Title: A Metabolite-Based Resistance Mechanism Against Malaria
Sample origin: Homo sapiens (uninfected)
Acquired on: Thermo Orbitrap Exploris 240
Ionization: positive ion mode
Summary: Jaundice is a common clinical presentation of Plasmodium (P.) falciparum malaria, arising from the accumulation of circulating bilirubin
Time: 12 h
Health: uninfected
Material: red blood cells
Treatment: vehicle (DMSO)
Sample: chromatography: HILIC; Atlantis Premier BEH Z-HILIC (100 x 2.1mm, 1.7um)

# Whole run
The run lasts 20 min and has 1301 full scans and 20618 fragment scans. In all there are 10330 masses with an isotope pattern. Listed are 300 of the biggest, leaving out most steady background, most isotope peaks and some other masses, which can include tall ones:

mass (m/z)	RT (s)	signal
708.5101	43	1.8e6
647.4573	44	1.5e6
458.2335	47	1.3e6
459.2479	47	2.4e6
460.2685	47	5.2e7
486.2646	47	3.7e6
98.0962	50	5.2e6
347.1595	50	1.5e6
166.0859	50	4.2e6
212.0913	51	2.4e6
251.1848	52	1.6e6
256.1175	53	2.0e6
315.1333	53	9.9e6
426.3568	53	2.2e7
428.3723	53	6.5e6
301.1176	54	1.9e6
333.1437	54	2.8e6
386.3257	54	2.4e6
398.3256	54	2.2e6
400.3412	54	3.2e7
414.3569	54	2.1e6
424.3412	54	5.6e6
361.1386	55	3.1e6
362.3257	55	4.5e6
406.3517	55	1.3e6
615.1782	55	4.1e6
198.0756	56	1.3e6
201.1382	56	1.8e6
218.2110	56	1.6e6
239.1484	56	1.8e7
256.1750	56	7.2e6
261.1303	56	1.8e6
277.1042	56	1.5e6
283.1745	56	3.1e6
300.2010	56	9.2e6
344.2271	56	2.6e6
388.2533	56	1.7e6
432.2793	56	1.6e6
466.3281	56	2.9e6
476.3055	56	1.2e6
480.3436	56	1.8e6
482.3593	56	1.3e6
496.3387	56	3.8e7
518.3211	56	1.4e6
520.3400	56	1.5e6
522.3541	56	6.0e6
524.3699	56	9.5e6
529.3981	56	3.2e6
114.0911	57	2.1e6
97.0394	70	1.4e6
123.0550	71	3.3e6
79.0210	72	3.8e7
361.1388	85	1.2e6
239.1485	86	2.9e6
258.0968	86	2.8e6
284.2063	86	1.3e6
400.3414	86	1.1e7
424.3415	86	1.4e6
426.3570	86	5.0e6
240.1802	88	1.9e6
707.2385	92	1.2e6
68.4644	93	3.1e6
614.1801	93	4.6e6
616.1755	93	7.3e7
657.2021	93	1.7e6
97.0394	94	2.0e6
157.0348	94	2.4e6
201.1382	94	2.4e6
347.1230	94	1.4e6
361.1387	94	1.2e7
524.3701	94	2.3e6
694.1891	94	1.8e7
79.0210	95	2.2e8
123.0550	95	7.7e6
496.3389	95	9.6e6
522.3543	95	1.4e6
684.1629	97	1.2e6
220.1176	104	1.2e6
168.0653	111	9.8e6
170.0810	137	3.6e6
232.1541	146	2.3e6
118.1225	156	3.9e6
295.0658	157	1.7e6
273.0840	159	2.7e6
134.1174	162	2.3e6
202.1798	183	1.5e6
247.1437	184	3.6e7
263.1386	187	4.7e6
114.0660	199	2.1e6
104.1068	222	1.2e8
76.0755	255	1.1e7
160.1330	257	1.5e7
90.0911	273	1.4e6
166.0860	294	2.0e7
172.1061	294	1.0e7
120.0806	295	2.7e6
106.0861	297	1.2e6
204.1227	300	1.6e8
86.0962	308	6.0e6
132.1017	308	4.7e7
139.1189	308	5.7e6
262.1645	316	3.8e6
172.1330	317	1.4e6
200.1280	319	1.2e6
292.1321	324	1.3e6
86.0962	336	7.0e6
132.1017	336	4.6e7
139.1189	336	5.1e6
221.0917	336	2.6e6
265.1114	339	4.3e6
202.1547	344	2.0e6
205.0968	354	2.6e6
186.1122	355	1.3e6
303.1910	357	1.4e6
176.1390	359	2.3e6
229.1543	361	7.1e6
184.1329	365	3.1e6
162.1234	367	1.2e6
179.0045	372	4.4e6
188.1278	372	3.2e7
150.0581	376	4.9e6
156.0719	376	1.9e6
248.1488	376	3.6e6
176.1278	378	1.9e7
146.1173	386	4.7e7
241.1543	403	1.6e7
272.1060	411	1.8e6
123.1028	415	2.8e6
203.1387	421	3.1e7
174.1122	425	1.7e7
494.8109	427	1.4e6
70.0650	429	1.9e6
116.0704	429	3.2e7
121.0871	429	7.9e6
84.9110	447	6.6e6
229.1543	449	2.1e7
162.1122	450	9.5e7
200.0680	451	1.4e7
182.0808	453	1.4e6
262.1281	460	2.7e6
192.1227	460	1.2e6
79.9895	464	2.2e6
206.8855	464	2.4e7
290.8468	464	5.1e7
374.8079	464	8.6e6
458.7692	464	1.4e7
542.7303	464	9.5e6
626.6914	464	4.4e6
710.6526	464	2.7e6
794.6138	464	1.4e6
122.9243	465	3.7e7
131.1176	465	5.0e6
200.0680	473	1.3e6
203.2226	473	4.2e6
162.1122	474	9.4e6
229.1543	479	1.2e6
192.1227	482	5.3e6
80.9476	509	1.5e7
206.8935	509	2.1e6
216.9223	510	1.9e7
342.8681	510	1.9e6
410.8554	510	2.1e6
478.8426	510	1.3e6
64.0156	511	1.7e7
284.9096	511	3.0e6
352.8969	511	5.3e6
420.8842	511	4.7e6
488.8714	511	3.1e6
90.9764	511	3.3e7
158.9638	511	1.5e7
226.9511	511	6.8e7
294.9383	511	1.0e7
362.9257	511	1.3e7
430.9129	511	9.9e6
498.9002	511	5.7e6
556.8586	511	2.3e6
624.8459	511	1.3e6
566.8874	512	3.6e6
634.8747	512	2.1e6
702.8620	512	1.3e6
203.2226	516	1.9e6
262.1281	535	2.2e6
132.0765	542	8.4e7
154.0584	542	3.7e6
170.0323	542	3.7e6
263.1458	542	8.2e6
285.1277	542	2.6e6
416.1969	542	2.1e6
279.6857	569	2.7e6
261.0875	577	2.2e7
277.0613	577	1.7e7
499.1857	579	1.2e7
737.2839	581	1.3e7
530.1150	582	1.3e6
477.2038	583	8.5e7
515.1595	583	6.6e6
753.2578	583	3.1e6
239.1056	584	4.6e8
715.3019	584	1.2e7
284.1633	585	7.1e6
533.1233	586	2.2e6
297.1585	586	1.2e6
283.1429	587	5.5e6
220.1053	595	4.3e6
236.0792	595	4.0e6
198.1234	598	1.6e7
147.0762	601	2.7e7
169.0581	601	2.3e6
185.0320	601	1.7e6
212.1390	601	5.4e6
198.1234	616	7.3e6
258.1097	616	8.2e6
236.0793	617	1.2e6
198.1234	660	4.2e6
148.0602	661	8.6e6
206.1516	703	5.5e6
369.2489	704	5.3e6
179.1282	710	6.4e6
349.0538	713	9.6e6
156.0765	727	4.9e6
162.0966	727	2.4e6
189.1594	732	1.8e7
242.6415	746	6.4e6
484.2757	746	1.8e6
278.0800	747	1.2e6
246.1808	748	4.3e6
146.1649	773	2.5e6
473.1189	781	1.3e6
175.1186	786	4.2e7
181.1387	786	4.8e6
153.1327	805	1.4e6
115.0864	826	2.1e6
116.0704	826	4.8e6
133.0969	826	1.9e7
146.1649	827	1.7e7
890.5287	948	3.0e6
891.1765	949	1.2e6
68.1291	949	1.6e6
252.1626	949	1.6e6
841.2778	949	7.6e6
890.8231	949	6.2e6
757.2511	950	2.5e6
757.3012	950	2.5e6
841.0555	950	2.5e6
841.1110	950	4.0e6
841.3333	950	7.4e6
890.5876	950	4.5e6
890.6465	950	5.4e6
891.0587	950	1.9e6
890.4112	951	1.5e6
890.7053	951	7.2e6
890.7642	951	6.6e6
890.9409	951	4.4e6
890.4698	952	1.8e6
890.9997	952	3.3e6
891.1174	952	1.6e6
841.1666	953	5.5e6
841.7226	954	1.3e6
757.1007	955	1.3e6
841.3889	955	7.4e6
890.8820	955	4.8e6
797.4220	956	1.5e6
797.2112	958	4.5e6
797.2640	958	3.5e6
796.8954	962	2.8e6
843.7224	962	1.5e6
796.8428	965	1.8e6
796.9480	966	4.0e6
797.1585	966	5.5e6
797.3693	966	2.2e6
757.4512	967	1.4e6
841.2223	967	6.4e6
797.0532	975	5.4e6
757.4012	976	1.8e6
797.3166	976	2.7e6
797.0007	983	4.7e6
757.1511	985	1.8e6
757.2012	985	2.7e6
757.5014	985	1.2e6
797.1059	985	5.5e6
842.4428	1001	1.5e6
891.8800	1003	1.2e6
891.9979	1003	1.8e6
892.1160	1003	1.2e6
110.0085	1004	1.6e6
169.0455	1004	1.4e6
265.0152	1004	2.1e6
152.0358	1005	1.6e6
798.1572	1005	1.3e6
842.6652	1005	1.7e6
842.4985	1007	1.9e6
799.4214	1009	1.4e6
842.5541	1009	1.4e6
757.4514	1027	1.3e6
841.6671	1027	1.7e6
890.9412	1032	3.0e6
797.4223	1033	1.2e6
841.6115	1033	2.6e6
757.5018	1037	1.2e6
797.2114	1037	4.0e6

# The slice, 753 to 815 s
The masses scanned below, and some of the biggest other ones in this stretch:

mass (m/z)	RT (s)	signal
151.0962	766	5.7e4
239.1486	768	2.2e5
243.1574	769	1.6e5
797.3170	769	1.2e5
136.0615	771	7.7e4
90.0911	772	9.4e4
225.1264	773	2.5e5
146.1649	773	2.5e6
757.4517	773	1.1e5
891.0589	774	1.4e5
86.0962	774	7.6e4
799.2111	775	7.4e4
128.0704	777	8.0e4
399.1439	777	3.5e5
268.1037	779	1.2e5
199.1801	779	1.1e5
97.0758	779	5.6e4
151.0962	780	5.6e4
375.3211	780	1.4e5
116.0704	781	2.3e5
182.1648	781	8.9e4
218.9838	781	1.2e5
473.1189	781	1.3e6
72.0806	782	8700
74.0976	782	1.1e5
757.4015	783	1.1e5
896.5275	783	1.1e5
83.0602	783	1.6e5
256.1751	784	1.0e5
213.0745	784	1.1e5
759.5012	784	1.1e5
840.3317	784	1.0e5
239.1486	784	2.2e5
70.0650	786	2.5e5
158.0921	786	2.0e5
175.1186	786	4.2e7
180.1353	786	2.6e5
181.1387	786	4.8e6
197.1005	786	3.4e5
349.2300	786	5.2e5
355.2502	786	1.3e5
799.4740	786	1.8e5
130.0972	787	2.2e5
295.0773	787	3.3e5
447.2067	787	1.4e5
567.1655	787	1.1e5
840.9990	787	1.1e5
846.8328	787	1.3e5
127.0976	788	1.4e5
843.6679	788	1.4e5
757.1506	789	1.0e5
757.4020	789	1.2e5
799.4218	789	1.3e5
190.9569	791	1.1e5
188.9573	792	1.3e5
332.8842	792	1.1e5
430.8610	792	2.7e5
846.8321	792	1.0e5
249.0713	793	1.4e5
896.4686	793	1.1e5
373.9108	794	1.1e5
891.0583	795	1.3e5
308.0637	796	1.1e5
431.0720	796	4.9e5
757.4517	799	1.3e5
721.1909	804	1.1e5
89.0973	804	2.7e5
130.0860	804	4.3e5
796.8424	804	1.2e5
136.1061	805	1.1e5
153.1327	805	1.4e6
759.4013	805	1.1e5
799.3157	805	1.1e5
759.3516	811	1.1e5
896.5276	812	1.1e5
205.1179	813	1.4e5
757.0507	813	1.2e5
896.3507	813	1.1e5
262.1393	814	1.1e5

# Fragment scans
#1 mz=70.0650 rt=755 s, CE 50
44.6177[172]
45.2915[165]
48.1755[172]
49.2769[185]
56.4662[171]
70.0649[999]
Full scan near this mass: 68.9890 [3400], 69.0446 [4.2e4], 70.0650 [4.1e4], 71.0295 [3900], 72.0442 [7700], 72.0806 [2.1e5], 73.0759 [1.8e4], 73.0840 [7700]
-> Composition C4H8N+; not identified further. May be an in-source fragment.

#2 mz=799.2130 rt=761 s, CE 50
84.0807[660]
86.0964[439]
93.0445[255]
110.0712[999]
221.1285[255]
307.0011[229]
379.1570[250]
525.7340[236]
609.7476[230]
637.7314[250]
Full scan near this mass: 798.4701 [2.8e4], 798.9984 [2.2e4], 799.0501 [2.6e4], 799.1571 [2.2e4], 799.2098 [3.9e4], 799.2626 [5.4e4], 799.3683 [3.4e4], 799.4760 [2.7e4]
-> Small ions: 110.0712 C5H8N3+, 93.0445 C5H5N2+, 86.0964 C5H12N+, 84.0807 C5H10N+. Formula: undetermined. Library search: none. The spectrum may be mixed.

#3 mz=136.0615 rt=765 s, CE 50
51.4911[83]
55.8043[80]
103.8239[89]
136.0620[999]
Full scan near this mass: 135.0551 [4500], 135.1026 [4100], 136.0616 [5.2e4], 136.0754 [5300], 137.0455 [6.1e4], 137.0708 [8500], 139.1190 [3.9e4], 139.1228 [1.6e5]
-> Composition C5H6N5+; not identified further. This scan alone may not settle the call.

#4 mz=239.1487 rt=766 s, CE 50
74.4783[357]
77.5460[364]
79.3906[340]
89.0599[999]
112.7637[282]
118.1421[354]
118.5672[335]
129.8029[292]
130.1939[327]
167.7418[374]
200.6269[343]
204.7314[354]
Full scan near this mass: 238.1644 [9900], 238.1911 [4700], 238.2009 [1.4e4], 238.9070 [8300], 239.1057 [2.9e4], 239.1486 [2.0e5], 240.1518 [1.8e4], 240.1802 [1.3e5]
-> Composition C10H23O6+; not identified further. This scan alone may not settle the call. Some main peaks are unassigned, so the spectrum may be mixed.

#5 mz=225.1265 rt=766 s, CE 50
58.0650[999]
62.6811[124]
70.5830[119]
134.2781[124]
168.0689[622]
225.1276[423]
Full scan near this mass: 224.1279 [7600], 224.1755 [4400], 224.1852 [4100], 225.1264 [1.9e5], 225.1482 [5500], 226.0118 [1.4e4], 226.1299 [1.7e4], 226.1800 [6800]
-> Fragments: 168.0689 C5H14NO3S+, 58.0650 C3H8N+. Composition C8H21N2O3S+; not identified further. (p = 1.00) Class: Organic sulfonic acids and derivatives.

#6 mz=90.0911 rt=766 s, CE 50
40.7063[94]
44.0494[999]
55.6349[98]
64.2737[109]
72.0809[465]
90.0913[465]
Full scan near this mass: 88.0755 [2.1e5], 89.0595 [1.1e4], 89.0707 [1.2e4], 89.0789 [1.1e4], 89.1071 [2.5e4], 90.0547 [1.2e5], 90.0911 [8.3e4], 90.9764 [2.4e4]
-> Neutral losses: H2O to 72.0809, C2H6O to 44.0494. C4H12NO+; most likely C4H11NO as [M+H]+. No structure assigned. (p = 0.99) The spectrum may be mixed.
Candidates for C4H11NO [M+H]+, with the chance of each: 2-(ethylamino)ethanol, CCNCCO: 27%; Dimethylethanolamine, CN(C)CCO: 25%; 3-(methylamino)propan-1-ol, CNCCCO: 5%; other: 43%

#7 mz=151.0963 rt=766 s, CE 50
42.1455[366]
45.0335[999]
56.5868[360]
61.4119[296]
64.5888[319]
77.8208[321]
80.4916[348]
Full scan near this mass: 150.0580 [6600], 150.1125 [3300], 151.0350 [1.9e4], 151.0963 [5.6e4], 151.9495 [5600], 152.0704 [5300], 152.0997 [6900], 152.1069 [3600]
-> Composition C6H15O4+; not identified further. This scan alone may not settle the call. Some main peaks are unassigned, so the spectrum may be mixed.

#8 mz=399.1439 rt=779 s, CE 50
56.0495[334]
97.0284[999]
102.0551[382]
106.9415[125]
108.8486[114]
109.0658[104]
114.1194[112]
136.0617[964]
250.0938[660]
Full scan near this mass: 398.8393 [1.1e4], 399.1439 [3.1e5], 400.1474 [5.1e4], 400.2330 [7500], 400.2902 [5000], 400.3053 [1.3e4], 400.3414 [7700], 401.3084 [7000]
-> S-adenosyl-L-methionine, C15H22N6O5S, [M+H]+, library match (level 2). SMILES C1(O)C(O)C(C[S+](C)CCC(N)C(=O)[O-])OC1n1cnc2c(N)ncnc21

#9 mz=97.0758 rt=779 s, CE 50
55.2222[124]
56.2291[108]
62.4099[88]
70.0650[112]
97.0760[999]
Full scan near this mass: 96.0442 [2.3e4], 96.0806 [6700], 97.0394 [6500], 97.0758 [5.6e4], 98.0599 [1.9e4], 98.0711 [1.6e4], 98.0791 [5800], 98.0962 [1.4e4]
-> Neutral losses: HCN to 70.0650. Composition C5H9N2+; not identified further. May be an in-source fragment.

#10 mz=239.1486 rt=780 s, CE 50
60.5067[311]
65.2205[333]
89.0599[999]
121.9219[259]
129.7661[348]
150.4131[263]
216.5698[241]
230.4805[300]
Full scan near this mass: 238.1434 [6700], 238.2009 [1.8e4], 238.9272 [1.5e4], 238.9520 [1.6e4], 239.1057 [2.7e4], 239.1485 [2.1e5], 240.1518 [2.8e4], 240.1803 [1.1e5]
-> Composition C10H23O6+; not identified further. This scan alone may not settle the call. Some main peaks are unassigned, so the spectrum may be mixed.

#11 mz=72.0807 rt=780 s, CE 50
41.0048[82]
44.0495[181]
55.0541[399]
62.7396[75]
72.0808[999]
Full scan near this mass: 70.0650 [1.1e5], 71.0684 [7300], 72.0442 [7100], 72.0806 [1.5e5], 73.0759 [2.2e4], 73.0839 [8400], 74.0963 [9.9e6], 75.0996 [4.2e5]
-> Neutral losses: NH3 to 55.0541, C2H4 to 44.0495. C4H10N+; most likely C4H9N as [M+H]+. No structure assigned. (p = 0.83).
Candidates for C4H9N [M+H]+, with the chance of each: Pyrrolidine, C1CCNC1: 18%; but-1-en-2-amine, C=C(N)CC: 3%; other: 79%

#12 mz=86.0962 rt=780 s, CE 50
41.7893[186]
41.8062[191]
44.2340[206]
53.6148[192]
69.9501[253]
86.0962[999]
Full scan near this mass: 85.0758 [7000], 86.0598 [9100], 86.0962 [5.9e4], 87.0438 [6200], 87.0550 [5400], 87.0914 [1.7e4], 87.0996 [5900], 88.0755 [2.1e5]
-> Composition C5H12N+; not identified further. This scan alone may not settle the call.

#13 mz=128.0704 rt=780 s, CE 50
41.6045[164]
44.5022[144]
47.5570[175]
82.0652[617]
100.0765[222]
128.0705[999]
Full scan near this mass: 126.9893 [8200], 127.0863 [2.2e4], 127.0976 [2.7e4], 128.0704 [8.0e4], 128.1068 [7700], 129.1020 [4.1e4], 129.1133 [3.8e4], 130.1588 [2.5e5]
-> Neutral losses: CO to 100.0765, CH2O2 to 82.0652. Composition C6H10NO2+; not identified further. This scan alone may not settle the call. (p = 0.97).
Candidates for C6H9NO2 [M+H]+, with the chance of each: 5-methylidenepyrrolidine-2-carboxylic acid, C=C1CCC(C(=O)O)N1: 7%; 2-azabicyclo[3.1.0]hexan-1-yl formate, O=COC12CC1CCN2: 3%; other: 90%

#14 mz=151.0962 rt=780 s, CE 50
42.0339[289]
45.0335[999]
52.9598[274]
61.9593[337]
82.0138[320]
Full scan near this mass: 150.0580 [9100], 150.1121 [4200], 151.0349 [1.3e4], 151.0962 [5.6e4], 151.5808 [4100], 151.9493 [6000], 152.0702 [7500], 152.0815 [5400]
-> C6H15O4+; most likely C6H14O4 as [M+H]+. No structure assigned. Some main peaks are unassigned, so the spectrum may be mixed.

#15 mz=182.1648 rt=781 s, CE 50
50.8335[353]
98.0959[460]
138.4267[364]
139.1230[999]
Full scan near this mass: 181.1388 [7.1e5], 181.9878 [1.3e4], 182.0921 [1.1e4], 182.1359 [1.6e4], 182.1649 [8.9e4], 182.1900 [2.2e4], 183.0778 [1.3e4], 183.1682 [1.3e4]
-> Composition C10H20N3+; not identified further. (p = 0.99)

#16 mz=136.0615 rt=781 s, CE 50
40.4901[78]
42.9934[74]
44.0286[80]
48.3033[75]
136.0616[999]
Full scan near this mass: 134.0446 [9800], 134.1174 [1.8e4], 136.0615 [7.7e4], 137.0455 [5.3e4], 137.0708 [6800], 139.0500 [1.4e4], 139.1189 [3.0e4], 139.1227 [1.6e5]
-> Composition C5H6N5+; not identified further. This scan alone may not settle the call.

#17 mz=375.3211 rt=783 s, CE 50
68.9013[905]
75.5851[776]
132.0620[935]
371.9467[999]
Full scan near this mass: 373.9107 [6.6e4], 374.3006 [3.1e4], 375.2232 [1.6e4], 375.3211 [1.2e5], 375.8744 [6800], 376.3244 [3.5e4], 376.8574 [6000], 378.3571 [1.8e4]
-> Ion formula probably C20H43N2O4+. This scan alone may not settle the call. Some main peaks are unassigned, so the spectrum may be mixed.

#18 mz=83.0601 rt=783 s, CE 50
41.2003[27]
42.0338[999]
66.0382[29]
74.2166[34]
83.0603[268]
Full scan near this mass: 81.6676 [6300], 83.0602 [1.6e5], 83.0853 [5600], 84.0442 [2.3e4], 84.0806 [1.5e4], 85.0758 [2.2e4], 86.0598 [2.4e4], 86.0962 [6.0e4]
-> Composition C4H7N2+; not identified further. (p = 0.99)

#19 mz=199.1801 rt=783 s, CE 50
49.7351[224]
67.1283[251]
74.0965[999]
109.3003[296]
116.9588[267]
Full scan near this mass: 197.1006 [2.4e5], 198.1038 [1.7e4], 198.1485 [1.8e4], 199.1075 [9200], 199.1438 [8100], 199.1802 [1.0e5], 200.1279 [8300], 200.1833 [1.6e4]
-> Composition C11H23N2O+; not identified further. This scan alone may not settle the call. Some main peaks are unassigned, so the spectrum may be mixed.

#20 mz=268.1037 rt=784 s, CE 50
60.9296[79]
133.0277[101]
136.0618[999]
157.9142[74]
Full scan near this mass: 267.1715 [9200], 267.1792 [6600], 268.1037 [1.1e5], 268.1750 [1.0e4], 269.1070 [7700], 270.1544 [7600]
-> Neutral losses: C5H8O4 to 136.0618. Ion formula probably C10H14N5O4+. (p = 0.88).
Candidates for C10H13N5O4 [M+H]+, with the chance of each: 2-(hydroxymethyl)-5-(2-imino-1H-purin-9-yl)oxolane-3,4-diol, N=c1nc2c(c[nH]1)ncn2C1OC(CO)C(O)C1O: 15%; Adenosine, Nc1ncnc2c1ncn2C1OC(CO)C(O)C1O: 5%; 2-(6-aminopurin-9-yl)oxane-3,4,5-triol, Nc1ncnc2c1ncn2C1OCC(O)C(O)C1O: 4%; other: 76%

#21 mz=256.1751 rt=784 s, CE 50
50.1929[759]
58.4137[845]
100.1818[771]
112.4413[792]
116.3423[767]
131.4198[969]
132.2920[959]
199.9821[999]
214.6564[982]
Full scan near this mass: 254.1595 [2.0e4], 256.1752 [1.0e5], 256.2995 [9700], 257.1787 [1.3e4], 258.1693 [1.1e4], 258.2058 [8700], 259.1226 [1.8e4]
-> Composition C10H26NO6+; not identified further. This ion alone may not settle the call. Some main peaks are unassigned, so the spectrum may be mixed.

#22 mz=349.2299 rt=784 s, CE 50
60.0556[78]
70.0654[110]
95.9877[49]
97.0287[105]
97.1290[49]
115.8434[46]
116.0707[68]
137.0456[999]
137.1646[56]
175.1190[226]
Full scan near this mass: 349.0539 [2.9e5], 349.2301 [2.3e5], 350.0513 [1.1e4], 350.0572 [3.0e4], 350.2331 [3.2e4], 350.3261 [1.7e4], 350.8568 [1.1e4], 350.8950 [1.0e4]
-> Fragments: 175.1190 C6H15N4O2+, 137.0456 C5H5N4O+, 97.0287 C5H5O2+, 70.0654 C4H8N+. Composition C12H29N8O4+; not identified further. (p = 0.98)

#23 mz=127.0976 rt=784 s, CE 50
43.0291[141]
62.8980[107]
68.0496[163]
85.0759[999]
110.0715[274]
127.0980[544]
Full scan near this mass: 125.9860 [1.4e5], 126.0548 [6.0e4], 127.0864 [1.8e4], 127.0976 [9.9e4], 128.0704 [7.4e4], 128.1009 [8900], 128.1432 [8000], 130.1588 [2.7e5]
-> C5H11N4+; most likely C5H10N4 as [M+H]+. No structure assigned. (p = 0.86).
Candidates for C5H10N4 [M+H]+, with the chance of each: 2-(3-cyanopropyl)guanidine, N#CCCCN=C(N)N: 49%; 5,6-dihydro-1H-pyridazine-2-carboximidamide, N=C(N)N1C=CCCN1: 4%; other: 47%

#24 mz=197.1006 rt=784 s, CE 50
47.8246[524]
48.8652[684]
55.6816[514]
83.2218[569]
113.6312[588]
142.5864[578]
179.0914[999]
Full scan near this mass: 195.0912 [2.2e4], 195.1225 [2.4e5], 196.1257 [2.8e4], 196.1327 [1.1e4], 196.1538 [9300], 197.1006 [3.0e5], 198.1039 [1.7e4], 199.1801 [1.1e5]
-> Composition C6H14N4NaO2+; not identified further. This scan alone may not settle the call. Some main peaks are unassigned, so the spectrum may be mixed.

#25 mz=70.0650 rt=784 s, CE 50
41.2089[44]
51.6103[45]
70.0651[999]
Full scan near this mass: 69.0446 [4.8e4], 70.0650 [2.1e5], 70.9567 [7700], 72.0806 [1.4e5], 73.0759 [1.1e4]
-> Ion formula probably C4H8N+. This scan alone may not settle the call.

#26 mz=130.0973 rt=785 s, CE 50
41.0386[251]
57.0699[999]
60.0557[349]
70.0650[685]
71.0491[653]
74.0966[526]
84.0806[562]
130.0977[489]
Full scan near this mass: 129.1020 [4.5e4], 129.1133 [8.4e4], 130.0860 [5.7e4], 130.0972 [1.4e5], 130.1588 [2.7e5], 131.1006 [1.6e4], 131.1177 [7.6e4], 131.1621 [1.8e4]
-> Composition C5H12N3O+; not identified further. May be an in-source fragment. (p = 0.98)

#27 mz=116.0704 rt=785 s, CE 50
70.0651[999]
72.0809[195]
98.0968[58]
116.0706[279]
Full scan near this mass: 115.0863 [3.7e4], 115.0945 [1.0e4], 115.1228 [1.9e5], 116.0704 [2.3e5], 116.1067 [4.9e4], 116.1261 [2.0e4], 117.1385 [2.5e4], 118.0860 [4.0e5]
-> Composition C5H10NO2+; not identified further. May be an in-source fragment. (p = 1.00)

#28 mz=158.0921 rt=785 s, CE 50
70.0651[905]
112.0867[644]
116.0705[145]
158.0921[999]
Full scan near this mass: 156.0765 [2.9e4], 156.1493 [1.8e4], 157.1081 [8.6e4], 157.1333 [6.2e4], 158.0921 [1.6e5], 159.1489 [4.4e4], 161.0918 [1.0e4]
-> C6H12N3O2+; most likely C6H11N3O2 as [M+H]+. No structure assigned. (p = 0.97).
Candidates for C6H11N3O2 [M+H]+, with the chance of each: 2-amino-5-(cyanoamino)pentanoic acid, N#CNCCCC(N)C(=O)O: 30%; NC1=NCCCC(C(=O)O)N1: 23%; 2-amino-2-(propyliminomethylimino)acetic acid, CCCN=CN=C(N)C(=O)O: 4%; other: 43%

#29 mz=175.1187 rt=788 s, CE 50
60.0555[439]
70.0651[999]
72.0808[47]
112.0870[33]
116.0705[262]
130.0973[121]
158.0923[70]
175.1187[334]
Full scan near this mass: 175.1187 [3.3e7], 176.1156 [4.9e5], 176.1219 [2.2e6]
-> Appears at about the same time as scan 24, and together they fit one molecule, C6H14N4O2, as [M+Na]+ there and [M+H]+ here. Arginine, C6H14N4O2, [M+H]+, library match (level 2). SMILES N=C(N)NCCCC(N)C(=O)O

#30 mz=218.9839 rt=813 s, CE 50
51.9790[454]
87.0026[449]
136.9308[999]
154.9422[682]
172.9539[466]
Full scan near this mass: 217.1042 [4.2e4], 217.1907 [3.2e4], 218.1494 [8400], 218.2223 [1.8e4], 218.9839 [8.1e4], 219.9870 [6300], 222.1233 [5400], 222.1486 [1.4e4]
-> Likely inorganic or metal-containing ion. (p = 0.65)

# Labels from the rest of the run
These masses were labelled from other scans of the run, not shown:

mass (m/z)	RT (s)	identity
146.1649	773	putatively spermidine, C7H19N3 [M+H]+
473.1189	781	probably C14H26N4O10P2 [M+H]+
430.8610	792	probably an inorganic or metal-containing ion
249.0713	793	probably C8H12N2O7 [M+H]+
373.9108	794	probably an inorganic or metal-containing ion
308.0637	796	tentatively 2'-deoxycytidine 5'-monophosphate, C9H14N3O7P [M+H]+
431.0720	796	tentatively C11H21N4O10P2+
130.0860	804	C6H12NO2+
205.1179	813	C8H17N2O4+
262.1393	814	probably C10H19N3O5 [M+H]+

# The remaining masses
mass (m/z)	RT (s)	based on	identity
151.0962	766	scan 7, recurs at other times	probably C6H15O4+ (the spectrum may be mixed) (perhaps background, or a peak's tail)
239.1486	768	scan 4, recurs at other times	probably C10H23O6+ (the spectrum may be mixed) (perhaps background, or a peak's tail)
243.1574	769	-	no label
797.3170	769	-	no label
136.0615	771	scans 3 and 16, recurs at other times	probably C5H6N5+ (perhaps background, or a peak's tail)
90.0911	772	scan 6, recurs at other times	probably C4H11NO [M+H]+ (the spectrum may be mixed) (perhaps background, or a peak's tail)
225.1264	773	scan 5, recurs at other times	C8H21N2O3S+ (perhaps background, or a peak's tail)
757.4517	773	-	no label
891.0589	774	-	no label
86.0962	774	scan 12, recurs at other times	probably C5H12N+ (perhaps background, or a peak's tail)
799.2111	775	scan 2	no label
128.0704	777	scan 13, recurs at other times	probably C6H10NO2+ (perhaps background, or a peak's tail)
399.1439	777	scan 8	putatively S-adenosyl-L-methionine, C15H22N6O5S [M+H]+
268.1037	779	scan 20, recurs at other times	tentatively C10H14N5O4+ (perhaps background, or a peak's tail)
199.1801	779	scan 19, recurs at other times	probably C11H23N2O+ (the spectrum may be mixed) (perhaps background, or a peak's tail)
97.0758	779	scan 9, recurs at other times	probably C5H9N2+ (perhaps background, or a peak's tail)
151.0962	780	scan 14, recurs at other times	probably C6H14O4 [M+H]+ (the spectrum may be mixed) (perhaps background, or a peak's tail)
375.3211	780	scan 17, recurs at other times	tentatively C20H43N2O4+ (the spectrum may be mixed) (perhaps background, or a peak's tail)
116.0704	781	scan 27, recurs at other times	C5H10NO2+ (perhaps background, or a peak's tail)
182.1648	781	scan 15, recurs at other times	C10H20N3+ (perhaps background, or a peak's tail)
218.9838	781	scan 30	probably an inorganic or metal-containing ion
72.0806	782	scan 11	probably C4H9N [M+H]+
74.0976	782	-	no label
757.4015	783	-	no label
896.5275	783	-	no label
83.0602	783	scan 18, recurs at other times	C4H7N2+ (perhaps background, or a peak's tail)
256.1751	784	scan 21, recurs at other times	probably C10H26NO6+ (the spectrum may be mixed) (perhaps background, or a peak's tail)
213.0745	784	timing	probably [M+K]+ of the molecule that gives 175.1186 (putatively Arginine)
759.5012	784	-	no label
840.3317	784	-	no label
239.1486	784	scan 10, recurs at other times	probably C10H23O6+ (the spectrum may be mixed) (perhaps background, or a peak's tail)
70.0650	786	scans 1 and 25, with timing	C4H8N+, probably an in-source fragment of the molecule that gives 175.1186 (putatively Arginine)
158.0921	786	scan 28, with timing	probably [M+H-NH3]+ of the molecule that gives 175.1186 (putatively Arginine)
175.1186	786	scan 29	putatively Arginine, C6H14N4O2 [M+H]+
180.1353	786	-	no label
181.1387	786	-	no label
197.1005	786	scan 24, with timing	probably [M+Na]+ of the molecule that gives 175.1186 (putatively Arginine)
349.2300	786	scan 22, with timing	probably [2M+H]+ of the molecule that gives 175.1186 (putatively Arginine)
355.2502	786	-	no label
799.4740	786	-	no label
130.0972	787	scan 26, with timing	C5H12N3O+, probably an in-source fragment of the molecule that gives 175.1186 (putatively Arginine)
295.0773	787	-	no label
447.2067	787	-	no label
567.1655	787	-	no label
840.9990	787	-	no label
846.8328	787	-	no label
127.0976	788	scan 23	probably C5H10N4 [M+H]+
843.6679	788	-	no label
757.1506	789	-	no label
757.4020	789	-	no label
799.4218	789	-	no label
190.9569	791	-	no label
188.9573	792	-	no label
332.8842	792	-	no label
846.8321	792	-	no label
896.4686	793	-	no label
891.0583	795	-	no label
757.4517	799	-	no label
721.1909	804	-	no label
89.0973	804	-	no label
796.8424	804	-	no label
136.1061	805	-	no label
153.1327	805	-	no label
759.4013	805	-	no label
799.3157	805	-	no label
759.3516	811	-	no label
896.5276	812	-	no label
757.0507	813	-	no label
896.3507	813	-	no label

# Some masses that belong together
- At 786 s, 7 masses probably come from one molecule, putatively Arginine (C6H14N4O2): 175.1186 [M+H]+, 197.1005 [M+Na]+, 213.0745 [M+K]+, 349.2300 [2M+H]+, 158.0921 [M+H-NH3]+, 70.0650 fragment and 130.0972 fragment.